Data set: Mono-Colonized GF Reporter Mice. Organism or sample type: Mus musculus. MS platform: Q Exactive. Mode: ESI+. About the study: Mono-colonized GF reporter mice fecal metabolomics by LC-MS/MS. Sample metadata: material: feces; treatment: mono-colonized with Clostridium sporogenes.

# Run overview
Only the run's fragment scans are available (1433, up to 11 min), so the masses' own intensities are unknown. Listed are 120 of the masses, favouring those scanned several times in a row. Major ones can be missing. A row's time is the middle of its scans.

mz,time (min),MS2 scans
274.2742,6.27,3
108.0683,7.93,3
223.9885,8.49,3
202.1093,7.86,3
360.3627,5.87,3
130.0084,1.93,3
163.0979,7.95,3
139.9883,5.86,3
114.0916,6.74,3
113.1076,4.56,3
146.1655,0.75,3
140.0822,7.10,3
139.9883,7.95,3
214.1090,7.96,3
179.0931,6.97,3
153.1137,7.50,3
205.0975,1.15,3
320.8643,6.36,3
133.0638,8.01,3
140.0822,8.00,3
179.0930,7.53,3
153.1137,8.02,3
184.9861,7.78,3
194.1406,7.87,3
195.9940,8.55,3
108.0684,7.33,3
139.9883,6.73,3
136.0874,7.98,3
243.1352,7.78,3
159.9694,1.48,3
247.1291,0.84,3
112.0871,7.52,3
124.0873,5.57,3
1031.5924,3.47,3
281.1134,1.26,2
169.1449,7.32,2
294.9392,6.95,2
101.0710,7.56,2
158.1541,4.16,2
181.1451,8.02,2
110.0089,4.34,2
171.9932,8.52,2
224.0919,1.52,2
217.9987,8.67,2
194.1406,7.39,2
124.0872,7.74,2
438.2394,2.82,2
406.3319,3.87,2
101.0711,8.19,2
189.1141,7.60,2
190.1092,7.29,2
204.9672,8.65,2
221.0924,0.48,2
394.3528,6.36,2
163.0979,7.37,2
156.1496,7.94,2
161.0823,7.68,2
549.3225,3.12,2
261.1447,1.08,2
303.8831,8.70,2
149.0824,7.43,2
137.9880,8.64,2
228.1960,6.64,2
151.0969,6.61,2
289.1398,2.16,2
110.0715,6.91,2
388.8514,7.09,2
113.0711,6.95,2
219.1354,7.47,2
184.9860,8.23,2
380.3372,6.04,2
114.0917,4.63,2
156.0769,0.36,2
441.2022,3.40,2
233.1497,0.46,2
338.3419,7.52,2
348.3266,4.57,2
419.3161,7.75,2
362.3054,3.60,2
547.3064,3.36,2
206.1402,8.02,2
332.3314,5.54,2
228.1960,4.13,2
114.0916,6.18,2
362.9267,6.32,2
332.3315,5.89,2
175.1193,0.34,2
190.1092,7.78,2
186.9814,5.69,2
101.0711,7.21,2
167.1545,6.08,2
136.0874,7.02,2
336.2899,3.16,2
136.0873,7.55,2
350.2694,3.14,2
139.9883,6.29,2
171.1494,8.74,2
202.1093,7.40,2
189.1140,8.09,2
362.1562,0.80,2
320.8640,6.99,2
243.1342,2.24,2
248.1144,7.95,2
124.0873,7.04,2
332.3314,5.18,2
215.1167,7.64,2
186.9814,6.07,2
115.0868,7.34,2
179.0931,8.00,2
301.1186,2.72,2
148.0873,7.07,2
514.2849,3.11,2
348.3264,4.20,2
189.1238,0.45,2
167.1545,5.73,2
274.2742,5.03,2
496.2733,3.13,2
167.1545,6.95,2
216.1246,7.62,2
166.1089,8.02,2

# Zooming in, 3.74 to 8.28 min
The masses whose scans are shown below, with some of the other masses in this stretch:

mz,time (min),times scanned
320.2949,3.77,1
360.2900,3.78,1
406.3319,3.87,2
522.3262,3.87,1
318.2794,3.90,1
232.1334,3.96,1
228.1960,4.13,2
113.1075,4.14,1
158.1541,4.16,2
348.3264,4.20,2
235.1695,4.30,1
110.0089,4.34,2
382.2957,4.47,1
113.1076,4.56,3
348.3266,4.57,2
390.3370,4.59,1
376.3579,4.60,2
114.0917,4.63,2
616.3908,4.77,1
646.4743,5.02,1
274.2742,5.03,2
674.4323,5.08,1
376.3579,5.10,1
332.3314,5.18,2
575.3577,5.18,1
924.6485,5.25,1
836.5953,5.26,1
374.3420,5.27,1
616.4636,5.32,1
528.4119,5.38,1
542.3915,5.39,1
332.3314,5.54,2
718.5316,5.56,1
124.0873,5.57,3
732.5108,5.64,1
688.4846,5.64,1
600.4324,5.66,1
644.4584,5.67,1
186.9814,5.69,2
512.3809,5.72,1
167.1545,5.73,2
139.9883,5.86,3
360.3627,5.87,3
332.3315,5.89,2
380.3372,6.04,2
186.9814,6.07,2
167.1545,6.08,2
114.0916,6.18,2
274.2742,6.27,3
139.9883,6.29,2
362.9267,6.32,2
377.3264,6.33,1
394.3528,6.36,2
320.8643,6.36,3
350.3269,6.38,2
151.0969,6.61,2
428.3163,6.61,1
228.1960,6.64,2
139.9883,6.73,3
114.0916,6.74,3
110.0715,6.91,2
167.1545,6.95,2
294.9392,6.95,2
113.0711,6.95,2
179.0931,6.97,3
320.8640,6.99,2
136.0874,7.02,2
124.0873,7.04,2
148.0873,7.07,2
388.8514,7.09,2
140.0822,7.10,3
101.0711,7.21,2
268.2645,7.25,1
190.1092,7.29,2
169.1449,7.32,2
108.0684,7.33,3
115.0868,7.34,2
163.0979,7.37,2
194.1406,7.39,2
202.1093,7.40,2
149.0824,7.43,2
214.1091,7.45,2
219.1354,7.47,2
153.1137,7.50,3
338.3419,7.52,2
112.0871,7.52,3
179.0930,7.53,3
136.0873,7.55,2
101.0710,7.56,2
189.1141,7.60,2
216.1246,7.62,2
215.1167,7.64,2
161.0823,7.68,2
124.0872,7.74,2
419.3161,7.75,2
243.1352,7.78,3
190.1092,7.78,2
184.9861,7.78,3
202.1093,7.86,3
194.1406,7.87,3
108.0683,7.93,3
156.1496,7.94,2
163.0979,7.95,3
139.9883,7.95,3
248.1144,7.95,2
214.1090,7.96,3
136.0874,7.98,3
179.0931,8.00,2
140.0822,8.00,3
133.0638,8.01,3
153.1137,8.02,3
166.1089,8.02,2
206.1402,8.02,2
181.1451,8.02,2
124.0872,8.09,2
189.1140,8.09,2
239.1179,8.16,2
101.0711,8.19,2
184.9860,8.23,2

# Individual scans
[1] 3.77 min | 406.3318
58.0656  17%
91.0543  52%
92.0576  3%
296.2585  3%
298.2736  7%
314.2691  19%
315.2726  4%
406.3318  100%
Ion C25H44NO3+, likely [M]+ of C25H44NO3; structure open. Estimated probability 0.79.
Possible structures for C25H44NO3 [M]+ (probability):
- C[N+](C)(CCCCCCCCCCCCCCC(O)C(=O)O)Cc1ccccc1 (in silico) 0.18
- not listed 0.82

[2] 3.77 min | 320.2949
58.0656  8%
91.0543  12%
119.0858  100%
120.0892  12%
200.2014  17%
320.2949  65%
Ion C21H38NO+, likely [M]+ of C21H38NO; structure open. Estimated probability 0.79. Class: Benzene and substituted derivatives.
Possible structures for C21H38NO [M]+ (probability):
- CCc1ccc(C[N+](C)(C)CCCCCCCCCCO)cc1 (in silico) 0.13
- not listed 0.87

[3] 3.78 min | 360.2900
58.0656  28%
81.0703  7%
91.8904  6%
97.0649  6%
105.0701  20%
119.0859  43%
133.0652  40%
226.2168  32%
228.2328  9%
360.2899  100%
The ion is C23H38NO2+. Estimated probability 0.93.

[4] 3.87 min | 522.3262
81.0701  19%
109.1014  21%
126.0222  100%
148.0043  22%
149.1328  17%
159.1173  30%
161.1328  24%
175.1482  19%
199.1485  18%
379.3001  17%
The ion is C29H48NO5S+. Estimated probability 0.97. Class: Steroids and steroid derivatives.

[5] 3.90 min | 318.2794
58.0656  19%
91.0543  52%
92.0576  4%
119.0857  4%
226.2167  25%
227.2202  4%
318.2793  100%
Fragment formulas: 226.2167 C14H28NO+, 91.0543 C7H7+. The ion is C21H36NO+. Estimated probability 1.00. Class: Benzene and substituted derivatives.

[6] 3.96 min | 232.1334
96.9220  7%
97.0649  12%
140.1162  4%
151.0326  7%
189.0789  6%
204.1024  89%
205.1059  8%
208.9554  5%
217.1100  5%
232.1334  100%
The ion is C14H18NO2+. Estimated probability 0.99.

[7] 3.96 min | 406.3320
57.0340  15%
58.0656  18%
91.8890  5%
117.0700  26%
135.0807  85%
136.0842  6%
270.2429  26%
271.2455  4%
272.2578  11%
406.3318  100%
Fragments: 270.2429 C16H32NO2+, 135.0807 C9H11O+, 117.0700 C9H9+, 58.0656 C3H8N+. Ion C25H44NO3+, likely [M]+ of C25H44NO3; structure open. Estimated probability 0.82.
Possible structures for C25H44NO3 [M]+ (probability):
- CC(O)c1ccc(C[N+](C)(C)CCCCCCCCCCCCCC(=O)O)cc1 (in silico) 0.07
- CCCCCCCCCCCCOC(=O)C[N+](C)(C)C(C)C(O)c1ccccc1 (in silico) 0.04
- not listed 0.89

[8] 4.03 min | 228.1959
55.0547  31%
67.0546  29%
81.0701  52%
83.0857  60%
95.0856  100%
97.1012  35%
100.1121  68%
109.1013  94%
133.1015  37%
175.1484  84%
Peaks explained: 109.1013 C8H13+, 95.0856 C7H11+. The ion is C13H26NO2+. Estimated probability 1.00.

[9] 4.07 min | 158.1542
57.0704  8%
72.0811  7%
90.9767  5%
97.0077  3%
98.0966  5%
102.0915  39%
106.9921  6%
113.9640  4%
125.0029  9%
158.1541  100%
The ion is C9H20NO+. Estimated probability 1.00.

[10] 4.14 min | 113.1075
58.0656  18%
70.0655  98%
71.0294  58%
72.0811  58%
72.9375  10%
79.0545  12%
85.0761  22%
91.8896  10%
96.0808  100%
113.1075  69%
Fragment formulas: 96.0808 C6H10N+, 72.0811 C4H10N+, 70.0655 C4H8N+. The ion is C6H13N2+. Estimated probability 1.00.

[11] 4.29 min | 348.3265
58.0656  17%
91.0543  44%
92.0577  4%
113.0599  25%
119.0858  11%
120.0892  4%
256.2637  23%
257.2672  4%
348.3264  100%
Peaks explained: 256.2637 C16H34NO+, 119.0858 C9H11+, 91.0543 C7H7+, 58.0656 C3H8N+. Ion C23H42NO+, likely [M]+ of C23H42NO; structure open. Estimated probability 0.96. Class: Benzene and substituted derivatives.
Possible structures for C23H42NO [M]+ (probability):
- C[N+](C)(CCCCCCCCCCCCCCO)Cc1ccccc1 (in silico) 0.20
- not listed 0.80

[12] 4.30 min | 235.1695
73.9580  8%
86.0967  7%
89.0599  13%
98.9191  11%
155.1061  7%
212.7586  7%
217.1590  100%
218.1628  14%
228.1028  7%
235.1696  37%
The ion is C15H23O2+. Estimated probability 0.99.

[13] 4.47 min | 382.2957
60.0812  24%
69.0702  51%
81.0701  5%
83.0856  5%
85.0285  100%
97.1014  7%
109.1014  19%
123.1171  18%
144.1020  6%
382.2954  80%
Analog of CAR 18:2; mass difference -42.0470, -C3H6. 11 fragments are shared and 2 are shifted. So [M+H]+ of C22H39NO4. Reads as C3H6 fewer (shorter chain). The scaffold is a hypothesis.

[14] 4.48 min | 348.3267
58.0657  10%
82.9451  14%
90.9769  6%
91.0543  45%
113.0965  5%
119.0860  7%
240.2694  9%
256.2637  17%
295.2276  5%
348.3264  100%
The ion is C23H42NO+. Estimated probability 0.92.

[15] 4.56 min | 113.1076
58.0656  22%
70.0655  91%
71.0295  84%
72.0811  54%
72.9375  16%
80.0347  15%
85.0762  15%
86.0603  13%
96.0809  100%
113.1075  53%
The ion is C6H13N2+. Estimated probability 1.00.

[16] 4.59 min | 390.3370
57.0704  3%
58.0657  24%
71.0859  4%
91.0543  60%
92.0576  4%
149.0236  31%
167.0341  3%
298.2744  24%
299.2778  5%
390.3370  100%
Assigned ions: 298.2744 C18H36NO2+, 91.0543 C7H7+, 58.0657 C3H8N+. Ion C25H44NO2+, likely [M]+ of C25H44NO2; structure open. Estimated probability 0.93. Class: Benzene and substituted derivatives.
Possible structures for C25H44NO2 [M]+ (probability):
- C[N+](C)(CCCCCCCCCCCCCCCC(=O)O)Cc1ccccc1 (in silico) 0.17
- COC(=O)CCCCCCCCCCCCCC[N+](C)(C)Cc1ccccc1 (in silico) 0.04
- not listed 0.79

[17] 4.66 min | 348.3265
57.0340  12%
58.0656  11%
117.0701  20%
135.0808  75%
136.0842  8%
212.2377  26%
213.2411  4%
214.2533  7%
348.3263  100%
The ion is C23H42NO+. Estimated probability 1.00. Class: Benzene and substituted derivatives.

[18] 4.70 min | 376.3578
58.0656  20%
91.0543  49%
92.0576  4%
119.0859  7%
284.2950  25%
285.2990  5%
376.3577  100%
Ion C25H46NO+, likely [M]+ of C25H46NO; structure open. Estimated probability 0.95. Class: Benzene and substituted derivatives.
Possible structures for C25H46NO [M]+ (probability):
- C[N+](C)(CCCCCCCCCCCCCCCCO)Cc1ccccc1 (in silico) 0.18
- not listed 0.82

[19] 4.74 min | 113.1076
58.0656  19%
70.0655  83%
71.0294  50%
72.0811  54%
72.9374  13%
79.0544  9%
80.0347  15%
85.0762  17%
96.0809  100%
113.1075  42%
The ion is C6H13N2+. Estimated probability 1.00.

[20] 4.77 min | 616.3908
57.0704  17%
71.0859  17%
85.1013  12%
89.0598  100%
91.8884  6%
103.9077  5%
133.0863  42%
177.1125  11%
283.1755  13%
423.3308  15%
Ion C28H58NO13+, likely [M+NH4]+ of C28H54O13; structure open. Estimated probability 0.95.
Possible structures for C28H54O13 [M+NH4]+ (probability):
- CCCCCCCCCCOCCOCCOCCOCCOCCOCCOC1OC(C(=O)O)C(O)C(O)C1O (in silico) 0.18
- not listed 0.82

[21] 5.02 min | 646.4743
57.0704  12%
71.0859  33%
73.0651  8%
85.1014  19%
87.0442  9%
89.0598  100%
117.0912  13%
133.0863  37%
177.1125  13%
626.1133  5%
Fragments: 133.0863 C6H13O3+, 89.0598 C4H9O2+. Ion C31H68NO12+, likely [M+NH4]+ of C31H64O12; structure open. Estimated probability 0.95. Class: Organooxygen compounds.
Possible structures for C31H64O12 [M+NH4]+ (probability):
- CCCCCCCCCOCCOCCOCCOCCOCCOCCOCCOCCOCCOCCOCCO 0.45
- not listed 0.55

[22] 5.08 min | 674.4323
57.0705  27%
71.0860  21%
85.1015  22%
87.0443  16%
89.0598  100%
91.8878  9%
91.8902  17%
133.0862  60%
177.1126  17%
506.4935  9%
Tentative formulas, best first: C35H66NO7P2+ 0.51. Top candidate: [M+H]+ of C35H65NO7P2. Small ions: 133.0862 C6H13O3+, 89.0598 C4H9O2+, 85.1015 C6H13+, 71.0860 C5H11+, 57.0705 C4H9+. Commonly read as 133.0862 (polyethylene glycol unit), 89.0598 (polyethylene glycol unit), though other structures fit.

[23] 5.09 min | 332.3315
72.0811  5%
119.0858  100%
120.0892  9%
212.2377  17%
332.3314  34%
Fragment formulas: 212.2377 C14H30N+, 119.0858 C9H11+, 72.0811 C4H10N+. The ion is C23H42N+. Estimated probability 1.00. Class: Benzene and substituted derivatives.

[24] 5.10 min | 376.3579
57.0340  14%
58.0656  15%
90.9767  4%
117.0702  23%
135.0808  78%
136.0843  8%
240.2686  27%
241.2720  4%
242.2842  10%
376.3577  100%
Ion C25H46NO+, likely [M]+ of C25H46NO; structure open. Estimated probability 0.94. Class: Benzene and substituted derivatives.
Possible structures for C25H46NO [M]+ (probability):
- CCCCCCCCCCCCCC[N+](C)(C)C(C)C(O)c1ccccc1 (in silico) 0.23
- not listed 0.77

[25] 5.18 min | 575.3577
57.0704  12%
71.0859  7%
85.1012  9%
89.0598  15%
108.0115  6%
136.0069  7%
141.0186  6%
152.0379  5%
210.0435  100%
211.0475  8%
Small ions: 141.0186 C6H5O4+, 89.0598 C4H9O2+, 85.1012 C6H13+, 71.0859 C5H11+, 57.0704 C4H9+. Commonly read as 89.0598 (polyethylene glycol unit), though other structures fit.

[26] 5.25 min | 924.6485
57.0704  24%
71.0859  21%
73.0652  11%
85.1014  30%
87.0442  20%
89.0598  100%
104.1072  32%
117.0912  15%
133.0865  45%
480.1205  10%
Small ions: 133.0865 C6H13O3+, 104.1072 C5H14NO+, 89.0598 C4H9O2+, 85.1014 C6H13+, 57.0704 C4H9+. Commonly read as 133.0865 (polyethylene glycol unit), 104.1072 (choline), 89.0598 (polyethylene glycol unit), though other structures fit.

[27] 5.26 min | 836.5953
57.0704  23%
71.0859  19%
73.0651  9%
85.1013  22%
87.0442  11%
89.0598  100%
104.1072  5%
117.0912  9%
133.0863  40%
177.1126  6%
Ion C40H86NO16+, likely [M+NH4]+ of C40H82O16; structure open. Estimated probability 0.91. Class: Organooxygen compounds.
Possible structures for C40H82O16 [M+NH4]+ (probability):
- CCCCCCCCCCOCCOCCOCCOCCOCCOCCOCCOCCOCCOCCOCCOCCOCCOCCOCCO 0.48
- not listed 0.52

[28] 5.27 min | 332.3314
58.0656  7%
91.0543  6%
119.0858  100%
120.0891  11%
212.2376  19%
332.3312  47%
Fragment formulas: 212.2376 C14H30N+, 119.0858 C9H11+, 91.0543 C7H7+, 58.0656 C3H8N+. The ion is C23H42N+. Estimated probability 1.00. Class: Benzene and substituted derivatives.

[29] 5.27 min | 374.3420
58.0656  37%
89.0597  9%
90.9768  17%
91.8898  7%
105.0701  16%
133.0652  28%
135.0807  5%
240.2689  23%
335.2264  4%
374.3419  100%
Ion formula probably C25H44NO+. The call may need more than this one scan. Estimated probability 0.61.

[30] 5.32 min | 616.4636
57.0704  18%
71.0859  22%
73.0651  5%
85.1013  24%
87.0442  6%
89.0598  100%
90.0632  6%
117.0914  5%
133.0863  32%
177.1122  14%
Ion C30H66NO11+, likely [M+NH4]+ of C30H62O11; structure open. Estimated probability 0.97. Class: Organooxygen compounds.
Possible structures for C30H62O11 [M+NH4]+ (probability):
- CCCCCCCCCCOCCOCCOCCOCCOCCOCCOCCOCCOCCOCCO 0.46
- not listed 0.54

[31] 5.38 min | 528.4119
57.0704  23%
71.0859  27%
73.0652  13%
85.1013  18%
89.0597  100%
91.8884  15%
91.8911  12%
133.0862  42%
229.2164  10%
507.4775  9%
Fragments: 133.0862 C6H13O3+, 89.0597 C4H9O2+, 71.0859 C5H11+. Ion C26H58NO9+, likely [M+NH4]+ of C26H54O9; structure open. Estimated probability 0.92.
Possible structures for C26H54O9 [M+NH4]+ (probability):
- CCCCCCCCCCOCCOCCOCCOCCOCCOCCOCCOCCO 0.51
- not listed 0.49

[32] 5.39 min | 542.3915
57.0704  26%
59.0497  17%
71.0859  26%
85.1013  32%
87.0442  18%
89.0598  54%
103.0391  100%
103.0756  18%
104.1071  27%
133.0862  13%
The ion is C26H56NO10+. Estimated probability 1.00. Class: Carboxylic acids and derivatives.

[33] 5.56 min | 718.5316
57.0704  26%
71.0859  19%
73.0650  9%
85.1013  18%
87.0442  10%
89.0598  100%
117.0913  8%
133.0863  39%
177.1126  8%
Fragment formulas: 133.0863 C6H13O3+, 89.0598 C4H9O2+, 57.0704 C4H9+. Ion C35H76NO13+, likely [M+NH4]+ of C35H72O13; structure open. Estimated probability 0.99. Class: Organooxygen compounds.
Possible structures for C35H72O13 [M+NH4]+ (probability):
- CCCCCCCCCCCOCCOCCOCCOCCOCCOCCOCCOCCOCCOCCOCCOCCO 0.48
- not listed 0.52

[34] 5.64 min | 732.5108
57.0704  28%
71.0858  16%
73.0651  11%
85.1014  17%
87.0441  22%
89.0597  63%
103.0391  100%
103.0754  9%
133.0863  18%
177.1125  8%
Ion C35H74NO14+, likely [M+NH4]+ of C35H70O14; structure open. Estimated probability 0.98. Class: Carboxylic acids and derivatives.
Possible structures for C35H70O14 [M+NH4]+ (probability):
- CCCCCCCCCCCOCCOCCOCCOCCOCCOCCOCCOCCOCCOCCOCCOCC(=O)O (in silico) 0.16
- CCCCCCCOCCOCCOCCOCCOCCOCCOCCOCCOCCOCCOCCOCC(=O)OC(C)(C)C 0.05
- CCCCCCCCCCOCCOCCOCCOCCOCCOCCOCCOCCOCCOCCOCCOCC(=O)OC 0.04
- not listed 0.75

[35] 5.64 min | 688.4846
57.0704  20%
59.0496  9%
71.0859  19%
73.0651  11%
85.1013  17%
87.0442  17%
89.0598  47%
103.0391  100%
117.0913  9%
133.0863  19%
Assigned ions: 103.0391 C4H7O3+, 89.0598 C4H9O2+. Ion C33H70NO13+, likely [M+NH4]+ of C33H66O13; structure open. Estimated probability 0.99. Class: Carboxylic acids and derivatives.
Possible structures for C33H66O13 [M+NH4]+ (probability):
- CCCCCCCCCCCOCCOCCOCCOCCOCCOCCOCCOCCOCCOCCOCC(=O)O (in silico) 0.19
- not listed 0.81

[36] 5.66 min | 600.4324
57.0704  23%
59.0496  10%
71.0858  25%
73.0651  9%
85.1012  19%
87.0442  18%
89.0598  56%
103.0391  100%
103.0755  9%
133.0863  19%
Assigned ions: 103.0391 C4H7O3+, 89.0598 C4H9O2+, 71.0858 C5H11+. Ion C29H62NO11+, likely [M+NH4]+ of C29H58O11; structure open. Estimated probability 0.98.
Possible structures for C29H58O11 [M+NH4]+ (probability):
- CCCCCCCCCCCOCCOCCOCCOCCOCCOCCOCCOCCOCC(=O)O (in silico) 0.19
- not listed 0.81

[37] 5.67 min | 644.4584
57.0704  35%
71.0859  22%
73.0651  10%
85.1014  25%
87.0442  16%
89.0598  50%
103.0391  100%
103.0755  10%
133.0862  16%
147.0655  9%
Ion C31H66NO12+, likely [M+NH4]+ of C31H62O12; structure open. Estimated probability 0.99. Class: Carboxylic acids and derivatives.
Possible structures for C31H62O12 [M+NH4]+ (probability):
- CCCCCCCCCCCOCCOCCOCCOCCOCCOCCOCCOCCOCCOCC(=O)O 0.49
- not listed 0.51

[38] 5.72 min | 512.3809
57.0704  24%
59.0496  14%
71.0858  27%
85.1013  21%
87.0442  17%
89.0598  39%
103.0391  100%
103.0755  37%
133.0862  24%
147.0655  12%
Fragments: 133.0862 C6H13O3+, 103.0755 C5H11O2+, 103.0391 C4H7O3+, 89.0598 C4H9O2+, 71.0858 C5H11+, 57.0704 C4H9+. Ion C25H54NO9+, likely [M+NH4]+ of C25H50O9; structure open. Estimated probability 0.97. Class: Carboxylic acids and derivatives.
Possible structures for C25H50O9 [M+NH4]+ (probability):
- CCCCCCCCCCCOCCOCCOCCOCCOCCOCCOCC(=O)O 0.46
- CCCCCCCCCCOCCOCCOCCOCCOCCOCCOCC(=O)OC 0.03
- not listed 0.51

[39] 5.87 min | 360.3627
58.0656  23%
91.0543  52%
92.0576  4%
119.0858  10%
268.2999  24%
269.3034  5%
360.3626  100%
The ion is C25H46N+. Estimated probability 1.00. Class: Benzene and substituted derivatives.

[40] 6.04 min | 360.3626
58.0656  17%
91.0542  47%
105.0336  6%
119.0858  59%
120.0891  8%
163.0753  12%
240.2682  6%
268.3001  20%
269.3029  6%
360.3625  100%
Ion C25H46N+, likely [M]+ of C25H46N; structure open. Estimated probability 0.94. Class: Benzene and substituted derivatives.
Possible structures for C25H46N [M]+ (probability):
- (4-ethylphenyl)methyl-dimethyl-tetradecylazanium, CCCCCCCCCCCCCC[N+](C)(C)Cc1ccc(CC)cc1 0.49
- Cetalkonium, CCCCCCCCCCCCCCCC[N+](C)(C)Cc1ccccc1 0.13
- not listed 0.38

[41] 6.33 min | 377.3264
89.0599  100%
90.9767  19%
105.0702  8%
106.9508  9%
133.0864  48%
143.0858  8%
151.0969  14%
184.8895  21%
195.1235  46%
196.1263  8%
Ion C21H45O5+, likely [M+H]+ of C21H44O5; structure open. Estimated probability 0.95. Class: Organooxygen compounds.
Possible structures for C21H44O5 [M+H]+ (probability):
- 2-[2-[2-(2-tridecoxyethoxy)ethoxy]ethoxy]ethanol, CCCCCCCCCCCCCOCCOCCOCCOCCO 0.46
- 2-[2-[2-[2-(11-methyldodecoxy)ethoxy]ethoxy]ethoxy]ethanol, CC(C)CCCCCCCCCCOCCOCCOCCOCCO 0.03
- not listed 0.51

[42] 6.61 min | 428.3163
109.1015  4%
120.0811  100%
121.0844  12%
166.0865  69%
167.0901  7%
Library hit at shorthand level: FA 18:2 amide of phenylalanine | C27H41NO3 | [M+H]+. Class: N-acyl amide.

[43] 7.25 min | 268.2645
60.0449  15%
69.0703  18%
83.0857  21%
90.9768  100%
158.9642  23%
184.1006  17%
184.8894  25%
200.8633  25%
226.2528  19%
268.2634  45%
Ion formula probably C17H34NO+. This scan alone may not settle the call. Much of the strong signal is not assigned to this ion.

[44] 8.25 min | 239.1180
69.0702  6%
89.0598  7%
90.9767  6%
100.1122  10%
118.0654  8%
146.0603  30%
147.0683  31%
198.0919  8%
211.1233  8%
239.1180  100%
Ion C15H15N2O+, likely [M+H]+ of C15H14N2O; structure open. Estimated probability 0.87.
Possible structures for C15H14N2O [M+H]+ (probability):
- 1-methyl-3-(pyridin-4-ylmethyl)-3H-indol-2-one, CN1C(=O)C(Cc2ccncc2)c2ccccc21 0.10
- 1-methyl-3-(pyridin-3-ylmethyl)-3H-indol-2-one, CN1C(=O)C(Cc2cccnc2)c2ccccc21 0.03
- not listed 0.87

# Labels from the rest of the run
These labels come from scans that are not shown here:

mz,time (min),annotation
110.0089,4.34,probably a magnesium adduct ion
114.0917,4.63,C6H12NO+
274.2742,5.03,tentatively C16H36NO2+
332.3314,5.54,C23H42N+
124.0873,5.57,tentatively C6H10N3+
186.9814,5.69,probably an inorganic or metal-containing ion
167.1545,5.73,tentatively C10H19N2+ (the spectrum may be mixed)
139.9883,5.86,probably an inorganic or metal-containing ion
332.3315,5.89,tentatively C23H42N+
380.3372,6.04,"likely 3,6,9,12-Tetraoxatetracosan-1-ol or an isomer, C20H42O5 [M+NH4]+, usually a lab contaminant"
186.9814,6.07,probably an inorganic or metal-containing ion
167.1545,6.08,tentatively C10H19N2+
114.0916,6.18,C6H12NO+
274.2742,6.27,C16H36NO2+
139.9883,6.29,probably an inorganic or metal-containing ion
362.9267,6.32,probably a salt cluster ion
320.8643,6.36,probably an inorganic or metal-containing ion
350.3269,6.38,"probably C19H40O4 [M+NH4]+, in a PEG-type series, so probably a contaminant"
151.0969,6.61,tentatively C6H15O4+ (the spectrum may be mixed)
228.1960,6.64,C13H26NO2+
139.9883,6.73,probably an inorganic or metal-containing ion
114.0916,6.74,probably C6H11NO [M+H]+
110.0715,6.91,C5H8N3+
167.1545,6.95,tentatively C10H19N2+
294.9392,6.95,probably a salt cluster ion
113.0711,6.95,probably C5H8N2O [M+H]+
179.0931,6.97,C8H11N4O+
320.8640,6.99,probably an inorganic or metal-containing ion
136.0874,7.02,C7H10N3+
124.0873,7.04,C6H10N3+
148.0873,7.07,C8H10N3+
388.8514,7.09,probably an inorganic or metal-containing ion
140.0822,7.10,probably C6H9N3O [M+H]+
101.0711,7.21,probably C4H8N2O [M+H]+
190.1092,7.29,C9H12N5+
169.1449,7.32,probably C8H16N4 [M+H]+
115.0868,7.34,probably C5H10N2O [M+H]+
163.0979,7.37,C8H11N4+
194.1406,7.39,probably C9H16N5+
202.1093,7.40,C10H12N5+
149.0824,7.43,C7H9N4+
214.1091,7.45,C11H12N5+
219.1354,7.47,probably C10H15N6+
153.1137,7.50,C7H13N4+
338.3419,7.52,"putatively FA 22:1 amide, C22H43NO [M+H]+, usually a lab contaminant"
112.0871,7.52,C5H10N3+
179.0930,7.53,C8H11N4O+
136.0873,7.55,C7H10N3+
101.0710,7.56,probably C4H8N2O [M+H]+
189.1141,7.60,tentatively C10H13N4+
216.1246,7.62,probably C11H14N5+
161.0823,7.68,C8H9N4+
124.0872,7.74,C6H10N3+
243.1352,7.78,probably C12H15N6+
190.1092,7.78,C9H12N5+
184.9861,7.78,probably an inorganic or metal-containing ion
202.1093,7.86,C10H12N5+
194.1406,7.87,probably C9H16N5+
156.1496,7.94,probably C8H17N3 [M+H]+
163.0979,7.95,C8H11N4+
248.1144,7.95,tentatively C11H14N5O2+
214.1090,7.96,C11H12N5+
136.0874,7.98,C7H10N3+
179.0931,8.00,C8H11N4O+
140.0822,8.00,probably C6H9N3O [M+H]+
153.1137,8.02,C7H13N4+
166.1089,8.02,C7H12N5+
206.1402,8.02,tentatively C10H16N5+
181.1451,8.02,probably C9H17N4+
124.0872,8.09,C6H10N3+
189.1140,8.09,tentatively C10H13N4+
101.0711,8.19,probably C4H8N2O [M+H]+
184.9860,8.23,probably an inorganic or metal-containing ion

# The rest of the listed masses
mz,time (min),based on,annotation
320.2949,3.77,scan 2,probably C21H38NO [M]+
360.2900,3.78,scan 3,C23H38NO2+
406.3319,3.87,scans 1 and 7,probably C25H44NO3 [M]+
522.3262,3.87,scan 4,C29H48NO5S+
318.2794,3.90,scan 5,C21H36NO+
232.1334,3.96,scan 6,C14H18NO2+
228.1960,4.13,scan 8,C13H26NO2+
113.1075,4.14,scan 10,C6H13N2+
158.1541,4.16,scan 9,C9H20NO+
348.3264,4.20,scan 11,probably C23H42NO [M]+
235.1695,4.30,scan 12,C15H23O2+
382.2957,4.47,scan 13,probably C22H39NO4 [M+H]+
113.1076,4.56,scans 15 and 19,C6H13N2+
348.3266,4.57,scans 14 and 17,C23H42NO+
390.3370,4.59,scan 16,probably C25H44NO2 [M]+
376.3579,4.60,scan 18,probably C25H46NO [M]+
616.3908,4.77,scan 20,probably C28H54O13 [M+NH4]+
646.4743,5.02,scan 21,probably C31H64O12 [M+NH4]+
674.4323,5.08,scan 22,unassigned
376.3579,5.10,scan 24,probably C25H46NO [M]+
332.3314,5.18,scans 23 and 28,C23H42N+
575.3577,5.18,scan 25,unassigned
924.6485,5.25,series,"probably a PEG-type polymer or detergent, one of a series with steps of C2H4O"
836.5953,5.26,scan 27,"probably C40H82O16 [M+NH4]+, in a PEG-type series, so probably a contaminant"
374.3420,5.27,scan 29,tentatively C25H44NO+
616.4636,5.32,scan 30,"probably C30H62O11 [M+NH4]+, in a PEG-type series, so probably a contaminant"
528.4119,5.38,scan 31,probably C26H54O9 [M+NH4]+
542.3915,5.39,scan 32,C26H56NO10+
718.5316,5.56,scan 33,"probably C35H72O13 [M+NH4]+, in a PEG-type series, so probably a contaminant"
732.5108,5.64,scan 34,"probably C35H70O14 [M+NH4]+, in a PEG-type series, so probably a contaminant"
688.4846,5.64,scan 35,"probably C33H66O13 [M+NH4]+, in a PEG-type series, so probably a contaminant"
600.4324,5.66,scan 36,"probably C29H58O11 [M+NH4]+, in a PEG-type series, so probably a contaminant"
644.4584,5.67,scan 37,"probably C31H62O12 [M+NH4]+, in a PEG-type series, so probably a contaminant"
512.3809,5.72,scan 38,"probably C25H50O9 [M+NH4]+, in a PEG-type series, so probably a contaminant"
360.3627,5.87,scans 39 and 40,probably C25H46N [M]+
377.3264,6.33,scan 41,probably C21H44O5 [M+H]+
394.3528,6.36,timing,probably [M+NH4]+ of the molecule that gives 377.3264 (C21H44O5)
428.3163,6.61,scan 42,"putatively FA 18:2 amide of phenylalanine, C27H41NO3 [M+H]+"
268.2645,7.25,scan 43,tentatively C17H34NO+ (the spectrum may be mixed)
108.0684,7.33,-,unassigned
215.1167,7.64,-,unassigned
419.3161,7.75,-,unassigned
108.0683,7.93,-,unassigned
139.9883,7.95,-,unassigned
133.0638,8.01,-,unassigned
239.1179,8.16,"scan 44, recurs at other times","probably C15H14N2O [M+H]+ (perhaps background, or a peak's tail)"

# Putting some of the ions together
- At 6.33 min, 2 masses probably come from one molecule, C21H44O5: 377.3264 [M+H]+ and 394.3528 [M+NH4]+.